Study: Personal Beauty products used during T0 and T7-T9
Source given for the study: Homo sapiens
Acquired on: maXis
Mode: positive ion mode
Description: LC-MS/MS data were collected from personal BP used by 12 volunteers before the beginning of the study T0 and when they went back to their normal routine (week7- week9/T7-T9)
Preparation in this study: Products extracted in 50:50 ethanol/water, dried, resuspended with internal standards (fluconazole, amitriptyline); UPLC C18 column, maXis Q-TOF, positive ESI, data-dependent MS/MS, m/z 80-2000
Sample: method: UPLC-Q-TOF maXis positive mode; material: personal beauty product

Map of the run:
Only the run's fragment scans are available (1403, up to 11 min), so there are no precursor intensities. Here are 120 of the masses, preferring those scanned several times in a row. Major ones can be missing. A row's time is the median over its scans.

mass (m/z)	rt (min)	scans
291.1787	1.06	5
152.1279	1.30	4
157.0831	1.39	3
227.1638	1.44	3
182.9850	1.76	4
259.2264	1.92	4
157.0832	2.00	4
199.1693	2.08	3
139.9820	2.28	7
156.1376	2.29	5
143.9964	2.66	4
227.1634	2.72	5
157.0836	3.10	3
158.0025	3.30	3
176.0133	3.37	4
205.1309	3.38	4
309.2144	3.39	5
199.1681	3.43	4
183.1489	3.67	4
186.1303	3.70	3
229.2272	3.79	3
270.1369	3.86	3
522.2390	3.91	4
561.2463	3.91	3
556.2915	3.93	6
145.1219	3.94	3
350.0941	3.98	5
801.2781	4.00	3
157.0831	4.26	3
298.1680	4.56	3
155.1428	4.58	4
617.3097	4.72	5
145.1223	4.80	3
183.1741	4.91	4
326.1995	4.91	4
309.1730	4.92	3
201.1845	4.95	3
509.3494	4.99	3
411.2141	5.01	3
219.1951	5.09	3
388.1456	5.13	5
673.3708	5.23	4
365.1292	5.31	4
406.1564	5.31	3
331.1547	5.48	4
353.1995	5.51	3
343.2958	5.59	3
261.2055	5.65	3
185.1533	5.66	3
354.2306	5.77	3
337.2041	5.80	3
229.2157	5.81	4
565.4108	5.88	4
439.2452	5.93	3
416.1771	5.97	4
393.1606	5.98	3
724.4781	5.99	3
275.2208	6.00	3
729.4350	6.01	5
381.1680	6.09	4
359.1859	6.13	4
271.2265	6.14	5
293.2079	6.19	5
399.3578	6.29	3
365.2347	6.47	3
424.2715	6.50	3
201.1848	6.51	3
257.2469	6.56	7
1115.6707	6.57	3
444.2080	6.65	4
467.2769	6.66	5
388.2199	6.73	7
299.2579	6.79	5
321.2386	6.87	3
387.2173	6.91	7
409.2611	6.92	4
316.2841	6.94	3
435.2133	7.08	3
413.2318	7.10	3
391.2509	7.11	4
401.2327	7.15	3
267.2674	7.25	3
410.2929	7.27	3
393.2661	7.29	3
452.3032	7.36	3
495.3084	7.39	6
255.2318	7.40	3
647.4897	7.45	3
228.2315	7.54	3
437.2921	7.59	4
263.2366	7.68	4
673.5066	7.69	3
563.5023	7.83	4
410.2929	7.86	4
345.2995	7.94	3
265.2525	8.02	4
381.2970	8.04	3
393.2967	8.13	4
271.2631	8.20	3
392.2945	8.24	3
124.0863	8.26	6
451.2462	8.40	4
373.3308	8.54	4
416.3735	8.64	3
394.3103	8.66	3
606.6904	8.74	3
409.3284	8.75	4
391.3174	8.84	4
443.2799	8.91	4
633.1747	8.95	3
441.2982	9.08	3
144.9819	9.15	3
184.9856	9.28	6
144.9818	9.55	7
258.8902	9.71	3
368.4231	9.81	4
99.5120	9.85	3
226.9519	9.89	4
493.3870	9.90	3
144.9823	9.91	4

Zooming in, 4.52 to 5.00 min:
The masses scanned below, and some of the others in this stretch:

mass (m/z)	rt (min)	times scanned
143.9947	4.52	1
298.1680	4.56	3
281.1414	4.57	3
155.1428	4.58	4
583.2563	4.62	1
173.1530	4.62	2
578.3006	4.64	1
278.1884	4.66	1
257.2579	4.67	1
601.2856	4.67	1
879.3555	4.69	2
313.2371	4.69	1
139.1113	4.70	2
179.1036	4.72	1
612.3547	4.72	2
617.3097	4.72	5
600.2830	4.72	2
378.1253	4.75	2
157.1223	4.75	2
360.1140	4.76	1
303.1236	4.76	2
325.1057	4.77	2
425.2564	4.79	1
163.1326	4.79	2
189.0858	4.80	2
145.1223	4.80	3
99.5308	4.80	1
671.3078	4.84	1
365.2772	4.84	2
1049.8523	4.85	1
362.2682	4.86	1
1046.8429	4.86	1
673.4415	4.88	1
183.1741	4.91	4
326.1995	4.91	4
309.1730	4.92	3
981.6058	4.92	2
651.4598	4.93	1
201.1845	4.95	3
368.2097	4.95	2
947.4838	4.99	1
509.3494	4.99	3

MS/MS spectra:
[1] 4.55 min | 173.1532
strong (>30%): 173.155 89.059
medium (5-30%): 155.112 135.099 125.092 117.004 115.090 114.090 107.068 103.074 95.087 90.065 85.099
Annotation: Ion C10H21O2+, likely [M+H]+ of C10H20O2; structure open.

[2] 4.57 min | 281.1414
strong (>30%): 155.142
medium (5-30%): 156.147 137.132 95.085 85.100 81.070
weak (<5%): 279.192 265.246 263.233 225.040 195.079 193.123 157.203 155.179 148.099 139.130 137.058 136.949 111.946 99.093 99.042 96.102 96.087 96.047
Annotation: [M+H]+ of C12H24O5S; a weak lead is 2-decanoyloxyethanesulfonic acid, CCCCCCCCCC(=O)OCCS(=O)(=O)O or something close to it. Likely class: Fatty Acyls.
Possible structures for C12H24O5S [M+H]+ (probability):
  43% 2-decanoyloxyethanesulfonic acid, CCCCCCCCCC(=O)OCCS(=O)(=O)O
  57% not listed
Assigned peaks:
  155.142 = C10H19O+
  137.132 = C10H17+
  95.085 = C7H11+
  85.100 = C6H13+
  81.070 = C6H9+

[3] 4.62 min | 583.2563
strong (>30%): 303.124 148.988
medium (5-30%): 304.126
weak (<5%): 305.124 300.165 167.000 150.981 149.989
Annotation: Appears at about the same time as scan 2, and the two masses fit one molecule, C12H24O5S, as [M+H]+ there and [2M+Na]+ here. The ion is then C24H48NaO10S2+.
Assigned peaks:
  148.988 = C2H6NaO4S+

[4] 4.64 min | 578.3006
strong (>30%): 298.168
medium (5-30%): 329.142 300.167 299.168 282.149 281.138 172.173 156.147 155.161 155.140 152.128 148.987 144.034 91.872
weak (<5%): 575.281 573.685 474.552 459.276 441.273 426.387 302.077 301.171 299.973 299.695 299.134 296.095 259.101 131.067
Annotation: Appears at about the same time as scan 2, and the two masses fit one molecule, C12H24O5S, as [M+H]+ there and [2M+NH4]+ here. So this ion is probably C24H52NO10S2+.
Assigned peaks:
  300.167 = C11H26NO8+
  298.168 = C12H28NO5S+
  282.149 = C18H20NO2+

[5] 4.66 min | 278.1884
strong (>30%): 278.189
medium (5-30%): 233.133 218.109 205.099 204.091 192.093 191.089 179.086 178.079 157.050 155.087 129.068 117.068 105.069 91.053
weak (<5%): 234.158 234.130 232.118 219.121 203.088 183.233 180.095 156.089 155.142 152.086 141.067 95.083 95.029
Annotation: Best ion formula, uncertain: C20H24N+.

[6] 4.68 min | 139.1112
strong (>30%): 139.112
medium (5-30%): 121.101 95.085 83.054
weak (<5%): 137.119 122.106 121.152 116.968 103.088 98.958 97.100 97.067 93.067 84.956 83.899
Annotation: The ion is C9H15O+. Possibly formed in the source.

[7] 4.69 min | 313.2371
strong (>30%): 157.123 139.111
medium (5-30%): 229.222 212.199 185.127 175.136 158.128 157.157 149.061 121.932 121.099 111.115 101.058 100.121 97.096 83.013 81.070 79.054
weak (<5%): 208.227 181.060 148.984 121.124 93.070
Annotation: The ion is C18H33O4+.
Assigned peaks:
  157.123 = C9H17O2+
  139.111 = C9H15O+
  93.070 = C7H9+
  83.013 = C4H3O2+
  81.070 = C6H9+
  79.054 = C6H7+

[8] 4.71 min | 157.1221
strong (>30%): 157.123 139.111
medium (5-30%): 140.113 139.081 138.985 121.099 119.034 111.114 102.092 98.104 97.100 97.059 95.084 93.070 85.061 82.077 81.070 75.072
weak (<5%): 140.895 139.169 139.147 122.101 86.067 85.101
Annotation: Ion C9H17O2+, likely [M+H]+ of C9H16O2; structure open. A better scan would help confirm this.
Assigned peaks:
  157.123 = precursor
  139.111 = C9H15O+ loss of H2O
  97.100 = C7H13+ loss of C2H4O2
  93.070 = C7H9+
  85.101 = C6H13+ loss of C3H4O2
  81.070 = C6H9+ loss of C3H8O2

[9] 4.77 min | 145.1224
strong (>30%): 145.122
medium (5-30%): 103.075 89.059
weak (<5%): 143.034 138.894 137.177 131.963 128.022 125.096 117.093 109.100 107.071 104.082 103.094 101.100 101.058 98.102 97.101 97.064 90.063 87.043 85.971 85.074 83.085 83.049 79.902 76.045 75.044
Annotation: Ion C8H17O2+, likely [M+H]+ of C8H16O2; structure open.
Possible structures for C8H16O2 [M+H]+ (probability):
  52% octanoate, CCCCCCCC(=O)O
  10% Methyl heptanoate, CCCCCCC(=O)OC
  5% 6-Methylheptanoic acid, CC(C)CCCCC(=O)O
  5% 2-Methylheptanoic acid, CCCCCC(C)C(=O)O
  3% 5-Methylheptanoic acid, CCC(C)CCCC(=O)O
  25% not listed
Assigned peaks:
  145.122 = precursor
  109.100 = C8H13+ loss of 2 H2O
  103.075 = C5H11O2+ loss of C3H6
  101.058 = C5H9O2+ loss of C3H8
  97.101 = C7H13+ loss of CH4O2
  97.064 = C6H9O+
  87.043 = C4H7O2+ loss of C4H10
  83.049 = C5H7O+
  75.044 = C3H7O2+ loss of C5H10

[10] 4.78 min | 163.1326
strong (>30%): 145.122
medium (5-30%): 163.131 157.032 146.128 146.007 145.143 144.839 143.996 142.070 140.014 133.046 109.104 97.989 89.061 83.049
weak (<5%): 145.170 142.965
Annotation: Best ion formula, uncertain: C8H19O3+.
Assigned peaks:
  163.131 = precursor
  145.122 = C8H17O2+ loss of H2O
  89.061 = C4H9O2+ loss of C4H10O
  83.049 = C5H7O+

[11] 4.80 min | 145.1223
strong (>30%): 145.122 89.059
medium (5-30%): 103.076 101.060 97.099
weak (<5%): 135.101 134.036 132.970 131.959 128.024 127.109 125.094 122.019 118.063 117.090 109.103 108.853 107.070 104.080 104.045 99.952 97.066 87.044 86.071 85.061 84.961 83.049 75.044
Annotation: Ion C8H17O2+, likely [M+H]+ of C8H16O2; structure open.
Possible structures for C8H16O2 [M+H]+ (probability):
  31% octanoate, CCCCCCCC(=O)O
  21% Methyl heptanoate, CCCCCCC(=O)OC
  14% Hexyl acetate, CCCCCCOC(C)=O
  34% not listed
Assigned peaks:
  145.122 = precursor
  117.090 = C6H13O2+ loss of C2H4
  103.076 = C5H11O2+ loss of C3H6
  101.060 = C5H9O2+ loss of C3H8
  97.066 = C6H9O+
  87.044 = C4H7O2+ loss of C4H10
  83.049 = C5H7O+
  75.044 = C3H7O2+ loss of C5H10

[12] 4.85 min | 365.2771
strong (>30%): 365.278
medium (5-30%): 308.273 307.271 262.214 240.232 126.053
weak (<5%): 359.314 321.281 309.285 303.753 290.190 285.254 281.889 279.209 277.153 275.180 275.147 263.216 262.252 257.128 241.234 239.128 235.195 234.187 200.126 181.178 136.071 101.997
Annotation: [M+Na]+ of C19H38N2O3: Lauramidopropyl betaine, CCCCCCCCCCCC(=O)NCCC[N+](C)(C)CC(=O)[O-], or an isomer much like it. Likely class: Carboxylic acids and derivatives.
Assigned peaks:
  309.285 = C17H38N2NaO+ loss of C2O2
  307.271 = C17H36N2NaO+ loss of C2H2O2
  240.232 = C15H30NO+
  200.126 = C8H19NNaO3+
  126.053 = C4H9NNaO2+

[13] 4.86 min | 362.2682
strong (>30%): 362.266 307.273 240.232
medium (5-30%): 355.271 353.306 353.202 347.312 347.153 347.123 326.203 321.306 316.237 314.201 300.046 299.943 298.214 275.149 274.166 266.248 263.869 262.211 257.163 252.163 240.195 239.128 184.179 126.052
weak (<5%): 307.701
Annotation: Best ion formula, uncertain: C22H36NO3+. A better scan would help confirm this. Much of the strong signal is not assigned to this ion.

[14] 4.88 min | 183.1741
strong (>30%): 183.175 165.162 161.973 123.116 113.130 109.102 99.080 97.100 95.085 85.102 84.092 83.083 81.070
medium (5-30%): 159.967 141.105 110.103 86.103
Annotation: The ion is C12H23O+.
Assigned peaks:
  183.175 = precursor
  123.116 = C9H15+ loss of C3H8O
  109.102 = C8H13+ loss of C4H10O
  99.080 = C6H11O+ loss of C6H12
  97.100 = C7H13+ loss of C5H10O
  95.085 = C7H11+ loss of C5H12O
  85.102 = C6H13+ loss of C6H10O
  81.070 = C6H9+

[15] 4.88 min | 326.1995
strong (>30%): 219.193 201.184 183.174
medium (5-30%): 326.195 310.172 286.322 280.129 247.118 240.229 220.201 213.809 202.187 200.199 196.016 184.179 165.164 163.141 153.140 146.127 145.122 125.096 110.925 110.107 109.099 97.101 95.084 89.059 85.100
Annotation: The ion is C14H32NO5S+. This ion alone may not settle the call.
Assigned peaks:
  201.184 = C12H25O2+
  200.199 = C12H26NO+
  183.174 = C12H23O+
  165.164 = C12H21+
  145.122 = C8H17O2+
  125.096 = C8H13O+
  97.101 = C7H13+
  95.084 = C7H11+
  89.059 = C4H9O2+

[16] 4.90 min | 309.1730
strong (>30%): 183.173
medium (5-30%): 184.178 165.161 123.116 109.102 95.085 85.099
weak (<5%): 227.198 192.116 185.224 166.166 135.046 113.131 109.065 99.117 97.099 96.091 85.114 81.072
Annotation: Ion C14H29O5S+, likely [M+H]+ of C14H28O5S; structure open.
Possible structures for C14H28O5S [M+H]+ (probability):
  38% 2-dodecanoyloxyethanesulfonic acid, CCCCCCCCCCCC(=O)OCCS(=O)(=O)O
  62% not listed
Assigned peaks:
  183.173 = C12H23O+
  123.116 = C9H15+
  109.102 = C8H13+
  109.065 = C7H9O+
  99.117 = C7H15+
  95.085 = C7H11+

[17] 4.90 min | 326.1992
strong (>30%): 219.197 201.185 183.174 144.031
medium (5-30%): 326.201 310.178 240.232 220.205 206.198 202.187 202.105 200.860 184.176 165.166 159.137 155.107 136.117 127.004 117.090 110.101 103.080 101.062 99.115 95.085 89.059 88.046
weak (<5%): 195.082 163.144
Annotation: Elutes with scan 16, and the two masses fit one molecule, C14H28O5S, as [M+H]+ there and [M+NH4]+ here. So this ion is probably C14H32NO5S+.
Assigned peaks:
  326.201 = precursor
  219.197 = C12H27O3+
  201.185 = C12H25O2+
  183.174 = C12H23O+
  159.137 = C9H19O2+
  155.107 = C9H15O2+
  127.004 = C2H7O4S+
  117.090 = C6H13O2+
  95.085 = C7H11+
  89.059 = C4H9O2+

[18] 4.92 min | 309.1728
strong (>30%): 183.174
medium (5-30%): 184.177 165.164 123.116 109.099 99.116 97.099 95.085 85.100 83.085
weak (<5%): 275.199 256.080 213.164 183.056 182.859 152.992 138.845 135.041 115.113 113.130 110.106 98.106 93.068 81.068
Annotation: Ion C14H29O5S+, likely [M+H]+ of C14H28O5S; structure open.
Possible structures for C14H28O5S [M+H]+ (probability):
  38% 2-dodecanoyloxyethanesulfonic acid, CCCCCCCCCCCC(=O)OCCS(=O)(=O)O
  62% not listed
Assigned peaks:
  183.174 = C12H23O+
  165.164 = C12H21+
  123.116 = C9H15+
  99.116 = C7H15+
  95.085 = C7H11+
  85.100 = C6H13+
  83.085 = C6H11+

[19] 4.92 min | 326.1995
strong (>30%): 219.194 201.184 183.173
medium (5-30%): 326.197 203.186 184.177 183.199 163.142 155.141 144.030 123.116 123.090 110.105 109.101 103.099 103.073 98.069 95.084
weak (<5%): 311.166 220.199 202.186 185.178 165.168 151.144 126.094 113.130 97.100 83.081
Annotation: Appears at about the same time as scan 16, and together they fit one molecule, C14H28O5S, as [M+H]+ there and [M+NH4]+ here. That would make the ion C14H32NO5S+.
Assigned peaks:
  326.197 = precursor
  219.194 = C12H27O3+
  201.184 = C12H25O2+
  183.173 = C12H23O+
  123.116 = C9H15+
  109.101 = C8H13+
  97.100 = C7H13+

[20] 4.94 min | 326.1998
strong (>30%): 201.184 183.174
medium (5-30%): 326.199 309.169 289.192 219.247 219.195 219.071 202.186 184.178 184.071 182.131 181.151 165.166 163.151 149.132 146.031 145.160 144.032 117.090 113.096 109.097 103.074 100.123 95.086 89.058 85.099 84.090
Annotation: Comes out with scan 16, and the two masses fit one molecule, C14H28O5S, as [M+H]+ there and [M+NH4]+ here. That would make the ion C14H32NO5S+.
Assigned peaks:
  326.199 = precursor
  219.195 = C12H27O3+
  201.184 = C12H25O2+
  183.174 = C12H23O+
  149.132 = C11H17+
  145.160 = C9H21O+
  117.090 = C6H13O2+
  113.096 = C7H13O+
  103.074 = C5H11O2+
  95.086 = C7H11+

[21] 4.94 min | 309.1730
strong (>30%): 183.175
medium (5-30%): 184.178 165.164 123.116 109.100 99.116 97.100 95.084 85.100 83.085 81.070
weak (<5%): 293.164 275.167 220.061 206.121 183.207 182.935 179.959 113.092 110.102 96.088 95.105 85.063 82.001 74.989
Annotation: Ion C14H29O5S+, likely [M+H]+ of C14H28O5S; structure open.
Possible structures for C14H28O5S [M+H]+ (probability):
  37% 2-dodecanoyloxyethanesulfonic acid, CCCCCCCCCCCC(=O)OCCS(=O)(=O)O
  63% not listed
Assigned peaks:
  183.175 = C12H23O+
  165.164 = C12H21+
  123.116 = C9H15+
  109.100 = C8H13+
  99.116 = C7H15+
  97.100 = C7H13+
  95.084 = C7H11+
  85.100 = C6H13+
  83.085 = C6H11+
  81.070 = C6H9+

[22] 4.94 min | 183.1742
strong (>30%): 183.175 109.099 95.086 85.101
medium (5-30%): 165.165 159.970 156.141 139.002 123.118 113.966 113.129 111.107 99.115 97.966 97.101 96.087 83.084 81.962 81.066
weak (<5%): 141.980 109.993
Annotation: Best ion formula, uncertain: C12H23O+. A better scan would help confirm this.
Possible structures for C12H22O [M+H]+ (probability):
  17% Geosmin, CC1CCCC2(C)CCCCC12O
  5% linalyl ethyl ether, C=CC(C)(CCC=C(C)C)OCC
  3% 1-Ethoxy-p-menth-2-ene, CCOC1(C)C=CC(C(C)C)CC1
  75% not listed
Assigned peaks:
  183.175 = precursor
  165.165 = C12H21+ loss of H2O
  97.101 = C7H13+ loss of C5H10O
  95.086 = C7H11+ loss of C5H12O
  85.101 = C6H13+ loss of C6H10O
  83.084 = C6H11+

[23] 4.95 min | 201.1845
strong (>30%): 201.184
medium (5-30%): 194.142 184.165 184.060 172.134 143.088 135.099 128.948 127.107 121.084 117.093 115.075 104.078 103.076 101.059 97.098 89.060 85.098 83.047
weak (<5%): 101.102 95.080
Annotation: Ion C12H25O2+, likely [M+H]+ of C12H24O2; structure open.

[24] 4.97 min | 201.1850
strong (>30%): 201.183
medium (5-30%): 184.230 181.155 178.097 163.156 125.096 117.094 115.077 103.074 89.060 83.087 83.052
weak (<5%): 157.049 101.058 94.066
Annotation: [M+H]+ of C12H24O2; a weak lead is Dodecanoic acid, CCCCCCCCCCCC(=O)O or something close to it.

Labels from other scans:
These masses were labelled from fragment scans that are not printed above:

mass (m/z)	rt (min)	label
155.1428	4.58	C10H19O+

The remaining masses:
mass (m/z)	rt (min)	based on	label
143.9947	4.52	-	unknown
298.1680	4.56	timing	probably [M+NH4]+ of the molecule that gives 281.1414 (tentatively 2-decanoyloxyethanesulfonic acid or an isomer)
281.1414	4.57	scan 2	tentatively 2-decanoyloxyethanesulfonic acid or an isomer, C12H24O5S [M+H]+
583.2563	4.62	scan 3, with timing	probably [2M+Na]+ of the molecule that gives 281.1414 (tentatively 2-decanoyloxyethanesulfonic acid or an isomer)
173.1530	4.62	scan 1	probably C10H20O2 [M+H]+
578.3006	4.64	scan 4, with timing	probably [2M+NH4]+ of the molecule that gives 281.1414 (tentatively 2-decanoyloxyethanesulfonic acid or an isomer)
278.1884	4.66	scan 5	tentatively C20H24N+
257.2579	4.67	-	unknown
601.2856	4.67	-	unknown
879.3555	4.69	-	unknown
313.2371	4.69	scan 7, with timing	probably [2M+H]+ of the molecule that gives 157.1223 (C9H16O2)
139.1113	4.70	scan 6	probably C9H15O+
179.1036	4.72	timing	probably [M+Na]+ of the molecule that gives 157.1223 (C9H16O2)
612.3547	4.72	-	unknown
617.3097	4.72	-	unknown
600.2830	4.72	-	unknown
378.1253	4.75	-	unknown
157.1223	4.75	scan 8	probably C9H16O2 [M+H]+
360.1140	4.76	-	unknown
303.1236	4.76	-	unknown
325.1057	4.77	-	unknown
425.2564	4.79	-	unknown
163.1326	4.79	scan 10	tentatively C8H19O3+
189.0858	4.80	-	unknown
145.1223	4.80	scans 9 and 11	probably C8H16O2 [M+H]+
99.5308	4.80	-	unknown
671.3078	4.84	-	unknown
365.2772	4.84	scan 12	Lauramidopropyl betaine or an isomer, C19H38N2O3 [M+Na]+, usually a lab contaminant
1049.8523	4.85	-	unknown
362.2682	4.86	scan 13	tentatively C22H36NO3+ (the spectrum may be mixed)
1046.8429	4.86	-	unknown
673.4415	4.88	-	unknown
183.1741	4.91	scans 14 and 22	C12H23O+
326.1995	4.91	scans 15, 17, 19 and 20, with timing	probably [M+NH4]+ of the molecule that gives 309.1730 (C14H28O5S)
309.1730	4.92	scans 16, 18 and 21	probably C14H28O5S [M+H]+
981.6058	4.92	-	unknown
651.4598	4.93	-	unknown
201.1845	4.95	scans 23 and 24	tentatively Dodecanoic acid or an isomer, C12H24O2 [M+H]+
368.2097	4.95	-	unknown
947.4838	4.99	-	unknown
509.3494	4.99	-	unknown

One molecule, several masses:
- At 4.57 min, 4 masses probably come from one molecule, tentatively 2-decanoyloxyethanesulfonic acid or an isomer (C12H24O5S): 281.1414 [M+H]+, 298.1680 [M+NH4]+, 583.2563 [2M+Na]+ and 578.3006 [2M+NH4]+.
- At 4.75 min, 3 masses probably come from one molecule, C9H16O2: 157.1223 [M+H]+, 179.1036 [M+Na]+ and 313.2371 [2M+H]+.
- At 4.92 min, 2 masses probably come from one molecule, C14H28O5S: 309.1730 [M+H]+ and 326.1995 [M+NH4]+.